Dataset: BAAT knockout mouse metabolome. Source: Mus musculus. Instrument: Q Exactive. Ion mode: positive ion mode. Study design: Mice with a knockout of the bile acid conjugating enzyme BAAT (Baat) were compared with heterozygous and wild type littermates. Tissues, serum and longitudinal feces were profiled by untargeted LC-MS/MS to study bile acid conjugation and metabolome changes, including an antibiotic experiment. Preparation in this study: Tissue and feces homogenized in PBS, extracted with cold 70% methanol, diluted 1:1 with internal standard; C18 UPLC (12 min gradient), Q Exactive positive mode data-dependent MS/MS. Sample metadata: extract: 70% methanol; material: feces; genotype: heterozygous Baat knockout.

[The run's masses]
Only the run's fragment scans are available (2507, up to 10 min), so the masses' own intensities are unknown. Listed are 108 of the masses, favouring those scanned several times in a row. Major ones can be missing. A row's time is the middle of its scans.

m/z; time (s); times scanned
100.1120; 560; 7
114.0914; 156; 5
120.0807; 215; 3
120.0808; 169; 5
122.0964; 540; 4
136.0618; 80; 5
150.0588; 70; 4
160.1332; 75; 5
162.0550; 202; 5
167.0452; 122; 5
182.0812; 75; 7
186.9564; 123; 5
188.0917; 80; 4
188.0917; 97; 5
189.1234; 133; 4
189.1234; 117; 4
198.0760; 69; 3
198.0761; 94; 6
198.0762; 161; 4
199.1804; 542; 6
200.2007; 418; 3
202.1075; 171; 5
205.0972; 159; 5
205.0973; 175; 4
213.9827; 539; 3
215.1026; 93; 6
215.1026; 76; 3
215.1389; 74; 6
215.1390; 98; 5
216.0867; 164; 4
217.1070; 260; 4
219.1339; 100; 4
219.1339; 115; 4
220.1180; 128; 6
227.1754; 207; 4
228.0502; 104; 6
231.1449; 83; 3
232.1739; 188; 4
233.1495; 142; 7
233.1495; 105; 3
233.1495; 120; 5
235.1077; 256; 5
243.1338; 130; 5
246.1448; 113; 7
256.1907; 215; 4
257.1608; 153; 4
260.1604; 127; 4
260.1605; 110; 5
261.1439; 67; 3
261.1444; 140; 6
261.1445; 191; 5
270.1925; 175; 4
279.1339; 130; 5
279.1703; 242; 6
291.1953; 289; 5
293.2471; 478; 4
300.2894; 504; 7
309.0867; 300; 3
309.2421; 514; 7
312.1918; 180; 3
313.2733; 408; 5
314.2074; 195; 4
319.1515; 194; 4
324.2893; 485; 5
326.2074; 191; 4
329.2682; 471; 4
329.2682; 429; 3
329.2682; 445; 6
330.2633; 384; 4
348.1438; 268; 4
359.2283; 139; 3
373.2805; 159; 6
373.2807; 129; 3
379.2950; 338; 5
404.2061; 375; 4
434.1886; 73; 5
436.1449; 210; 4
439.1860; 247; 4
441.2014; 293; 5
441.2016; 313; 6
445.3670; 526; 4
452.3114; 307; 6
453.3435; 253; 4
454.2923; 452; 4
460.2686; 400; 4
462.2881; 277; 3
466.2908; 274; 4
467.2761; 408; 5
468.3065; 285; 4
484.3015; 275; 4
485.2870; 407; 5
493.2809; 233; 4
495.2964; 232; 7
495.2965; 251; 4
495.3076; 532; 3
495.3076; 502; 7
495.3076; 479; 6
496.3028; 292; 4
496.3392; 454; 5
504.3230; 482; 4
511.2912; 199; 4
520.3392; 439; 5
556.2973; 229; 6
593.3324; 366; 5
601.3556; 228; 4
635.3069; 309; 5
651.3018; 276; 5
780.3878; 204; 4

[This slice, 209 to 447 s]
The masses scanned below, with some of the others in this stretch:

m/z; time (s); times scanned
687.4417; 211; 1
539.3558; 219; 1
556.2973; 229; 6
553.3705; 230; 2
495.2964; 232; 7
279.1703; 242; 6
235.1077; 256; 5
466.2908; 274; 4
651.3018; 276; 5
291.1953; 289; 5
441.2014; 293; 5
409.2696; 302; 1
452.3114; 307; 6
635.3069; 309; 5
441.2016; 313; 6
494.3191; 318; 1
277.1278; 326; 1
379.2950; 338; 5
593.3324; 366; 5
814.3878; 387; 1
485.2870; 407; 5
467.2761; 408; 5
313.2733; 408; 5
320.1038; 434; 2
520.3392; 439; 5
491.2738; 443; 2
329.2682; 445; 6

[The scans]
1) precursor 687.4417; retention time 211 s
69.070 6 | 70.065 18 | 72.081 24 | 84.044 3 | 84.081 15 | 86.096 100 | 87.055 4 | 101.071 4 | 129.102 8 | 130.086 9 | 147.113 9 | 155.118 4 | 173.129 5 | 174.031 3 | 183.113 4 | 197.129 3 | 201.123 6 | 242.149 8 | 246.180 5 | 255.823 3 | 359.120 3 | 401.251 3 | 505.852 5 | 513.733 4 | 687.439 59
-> Best ion formula, uncertain: C31H59N8O9+. (p = 0.66).
Fragment ions:
69.070: C5H9+
70.065: C4H8N+
72.081: C4H10N+
84.081: C5H10N+
86.096: C5H12N+
101.071: C4H9N2O+
129.102: C6H13N2O+
130.086: C6H12NO2+
147.113: C6H15N2O2+
155.118: C8H15N2O+
173.129: C8H17N2O2+
201.123: C9H17N2O3+
242.149: C11H20N3O3+
246.180: C11H24N3O3+
687.439: C31H59N8O9+ precursor

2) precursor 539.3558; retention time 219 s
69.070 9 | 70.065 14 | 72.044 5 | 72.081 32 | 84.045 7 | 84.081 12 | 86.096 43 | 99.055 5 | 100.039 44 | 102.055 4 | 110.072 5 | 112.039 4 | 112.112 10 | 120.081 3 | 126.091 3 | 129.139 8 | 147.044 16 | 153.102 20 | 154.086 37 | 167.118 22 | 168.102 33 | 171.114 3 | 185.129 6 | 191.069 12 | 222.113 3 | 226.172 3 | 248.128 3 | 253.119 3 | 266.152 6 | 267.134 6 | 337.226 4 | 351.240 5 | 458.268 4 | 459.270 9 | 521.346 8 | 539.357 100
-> C26H47N6O6+; most likely C26H46N6O6 as [M+H]+. No structure assigned. (p = 0.87).
Fragment ions:
69.070: C5H9+
70.065: C4H8N+
72.044: C3H6NO+
72.081: C4H10N+
84.045: C4H6NO+
84.081: C5H10N+
86.096: C5H12N+
99.055: C4H7N2O+
100.039: C4H6NO2+
102.055: C4H8NO2+
110.072: C5H8N3+
112.039: C5H6NO2+
112.112: C7H14N+
120.081: C8H10N+
126.091: C7H12NO+
129.139: C7H17N2+
147.044: C9H7O2+
153.102: C8H13N2O+
154.086: C8H12NO2+
167.118: C9H15N2O+
168.102: C9H14NO2+
185.129: C9H17N2O2+
191.069: C11H11O3+
222.113: C12H16NO3+
248.128: C14H18NO3+
253.119: C13H13N6+
351.240: C20H33NO4+•
459.270: C23H35N6O4+
521.346: C26H45N6O5+ (H2O lost)
539.357: C26H47N6O6+ precursor
Structure candidates for C26H46N6O6 [M+H]+, most likely first:
0.19 O=C1CCC(=O)NCCCCCNC(=O)CCC(=O)NCCCCNC(=O)CCC(=O)NCCCCCN1 (in silico)
0.81 not listed

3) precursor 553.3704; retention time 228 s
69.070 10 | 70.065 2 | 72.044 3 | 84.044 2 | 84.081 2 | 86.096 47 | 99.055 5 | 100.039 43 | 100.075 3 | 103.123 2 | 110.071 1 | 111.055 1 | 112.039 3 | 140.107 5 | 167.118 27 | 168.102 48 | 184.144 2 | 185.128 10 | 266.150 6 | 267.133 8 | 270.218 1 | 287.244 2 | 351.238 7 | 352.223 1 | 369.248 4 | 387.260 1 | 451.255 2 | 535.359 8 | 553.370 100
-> C27H49N6O6+; most likely C27H48N6O6 as [M+H]+. No structure assigned. (p = 0.78).
Fragment ions:
69.070: C5H9+
70.065: C4H8N+
72.044: C3H6NO+
84.044: C4H6NO+
86.096: C5H12N+
99.055: C4H7N2O+
100.039: C4H6NO2+
100.075: C5H10NO+
112.039: C5H6NO2+
140.107: C8H14NO+
167.118: C9H15N2O+
168.102: C9H14NO2+
184.144: C9H18N3O+
185.128: C9H17N2O2+
266.150: C13H20N3O3+
267.133: C13H19N2O4+
287.244: C14H31N4O2+
351.238: C18H31N4O3+
369.248: C18H33N4O4+
535.359: C27H47N6O5+ (H2O lost)
553.370: C27H49N6O6+ precursor

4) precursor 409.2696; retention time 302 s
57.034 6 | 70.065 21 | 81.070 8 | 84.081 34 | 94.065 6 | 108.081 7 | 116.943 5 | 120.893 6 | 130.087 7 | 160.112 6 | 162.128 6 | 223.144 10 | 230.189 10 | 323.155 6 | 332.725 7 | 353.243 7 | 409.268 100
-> Candidate ion formulas, none certain: C22H37N2O5+, score 0.78. Assuming C22H37N2O5+: assigned ions: 353.243 C19H33N2O4+, 230.189 C16H24N+, 223.144 C12H19N2O2+, 162.128 C11H16N+, 160.112 C11H14N+, 130.087 C6H12NO2+, 108.081 C7H10N+, 94.065 C6H8N+, 84.081 C5H10N+, 81.070 C6H9+, 70.065 C4H8N+, 57.034 C3H5O+.

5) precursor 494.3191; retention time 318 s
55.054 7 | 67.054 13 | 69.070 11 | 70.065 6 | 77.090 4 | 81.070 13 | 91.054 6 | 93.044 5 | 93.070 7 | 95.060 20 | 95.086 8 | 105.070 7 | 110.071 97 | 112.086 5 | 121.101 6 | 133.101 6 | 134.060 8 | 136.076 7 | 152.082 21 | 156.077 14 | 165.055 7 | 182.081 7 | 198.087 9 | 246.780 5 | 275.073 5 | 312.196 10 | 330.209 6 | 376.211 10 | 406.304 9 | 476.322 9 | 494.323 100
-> Small ions: 152.082 C7H10N3O+, 136.076 C8H10NO+, 133.101 C10H13+, 121.101 C9H13+, 110.071 C5H8N3+, 105.070 C8H9+, 95.086 C7H11+, 95.060 C5H7N2+, 93.070 C7H9+, 91.054 C7H7+, 81.070 C6H9+, 70.065 C4H8N+, 69.070 C5H9+, 67.054 C5H7+, 55.054 C4H7+.

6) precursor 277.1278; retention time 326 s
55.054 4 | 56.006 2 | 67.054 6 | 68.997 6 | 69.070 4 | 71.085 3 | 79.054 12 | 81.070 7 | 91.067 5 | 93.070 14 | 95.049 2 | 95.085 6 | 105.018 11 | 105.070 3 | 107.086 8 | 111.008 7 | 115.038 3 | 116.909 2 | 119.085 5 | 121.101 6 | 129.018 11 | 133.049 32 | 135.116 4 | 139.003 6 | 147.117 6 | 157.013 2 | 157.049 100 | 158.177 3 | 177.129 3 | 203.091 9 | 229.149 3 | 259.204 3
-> Tentatively Triethyl citrate, CCOC(=O)CC(O)(CC(=O)OCC)C(=O)OCC (C12H20O7, [M+H]+). (p = 0.58).
Fragment ions:
67.054: C5H7+
68.997: C3HO2+
79.054: C6H7+
81.070: C6H9+
93.070: C7H9+
95.085: C7H11+
105.018: C3H5O4+
107.086: C8H11+
111.008: C5H3O3+
119.085: C9H11+
121.101: C9H13+
129.018: C5H5O4+
133.049: C5H9O4+
135.116: C10H15+
147.117: C11H15+
157.049: C7H9O4+
203.091: C9H15O5+ (C3H6O2 lost)
Structure candidates for C12H20O7 [M+H]+, most likely first:
0.58 Triethyl citrate, CCOC(=O)CC(O)(CC(=O)OCC)C(=O)OCC
0.04 diethyl 3-hydroxy-3-(2-methoxyacetyl)pentanedioate, CCOC(=O)CC(O)(CC(=O)OCC)C(=O)COC
0.38 not listed

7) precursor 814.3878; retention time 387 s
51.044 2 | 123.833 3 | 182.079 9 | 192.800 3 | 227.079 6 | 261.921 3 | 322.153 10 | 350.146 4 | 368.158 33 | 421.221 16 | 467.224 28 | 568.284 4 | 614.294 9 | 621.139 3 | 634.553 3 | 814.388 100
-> C44H53N7NaO7+; most likely C44H53N7O7 as [M+Na]+. No structure assigned. (p = 0.81).
Fragment ions:
227.079: C11H12N2NaO2+
614.294: C32H41N5NaO6+
814.388: C44H53N7NaO7+ precursor

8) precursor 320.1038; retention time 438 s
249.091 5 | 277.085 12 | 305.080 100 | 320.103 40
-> Candidate ion formulas, none certain: C18H14N3O3+, score 0.11.

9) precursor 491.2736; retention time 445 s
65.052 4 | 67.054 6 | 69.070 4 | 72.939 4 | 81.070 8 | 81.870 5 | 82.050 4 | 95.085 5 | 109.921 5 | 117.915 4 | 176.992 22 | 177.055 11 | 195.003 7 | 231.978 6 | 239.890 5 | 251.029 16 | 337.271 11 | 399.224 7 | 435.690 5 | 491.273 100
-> Best ion formula, uncertain: C22H45NaO8P+. (p = 0.56).
Fragment ions:
67.054: C5H7+
69.070: C5H9+
81.070: C6H9+
95.085: C7H11+
176.992: C3H7NaO5P+
177.055: C10H9O3+
195.003: C3H9NaO6P+
251.029: C6H13NaO7P+
337.271: C19H38NaO3+
491.273: C22H45NaO8P+ precursor

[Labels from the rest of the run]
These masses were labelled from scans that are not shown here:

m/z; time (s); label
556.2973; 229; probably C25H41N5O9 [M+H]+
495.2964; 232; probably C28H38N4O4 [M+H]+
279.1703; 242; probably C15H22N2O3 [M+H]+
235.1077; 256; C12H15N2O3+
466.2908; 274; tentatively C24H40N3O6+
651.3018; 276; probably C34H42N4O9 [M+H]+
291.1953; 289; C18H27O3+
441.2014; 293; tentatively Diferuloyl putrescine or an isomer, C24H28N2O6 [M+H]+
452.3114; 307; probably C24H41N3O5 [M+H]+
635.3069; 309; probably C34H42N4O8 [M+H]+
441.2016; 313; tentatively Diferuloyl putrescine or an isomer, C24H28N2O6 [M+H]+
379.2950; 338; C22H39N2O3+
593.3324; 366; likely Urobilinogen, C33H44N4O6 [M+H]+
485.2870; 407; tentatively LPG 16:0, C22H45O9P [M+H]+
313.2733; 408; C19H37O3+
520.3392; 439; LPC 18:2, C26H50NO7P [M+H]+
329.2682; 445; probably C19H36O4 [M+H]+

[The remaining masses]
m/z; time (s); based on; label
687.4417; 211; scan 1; tentatively C31H59N8O9+
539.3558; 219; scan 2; probably C26H46N6O6 [M+H]+
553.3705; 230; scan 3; probably C27H48N6O6 [M+H]+
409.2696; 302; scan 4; unknown
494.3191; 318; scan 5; unknown
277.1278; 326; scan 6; tentatively Triethyl citrate, C12H20O7 [M+H]+, usually a lab contaminant
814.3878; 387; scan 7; probably C44H53N7O7 [M+Na]+
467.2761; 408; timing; probably [M+H-H2O]+ of the molecule that gives 485.2870 (tentatively LPG 16:0)
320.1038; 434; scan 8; unknown
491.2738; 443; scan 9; tentatively C22H45NaO8P+

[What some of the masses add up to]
- At 407 s, 2 masses probably come from one molecule, tentatively LPG 16:0 (C22H45O9P): 485.2870 [M+H]+ and 467.2761 [M+H-H2O]+.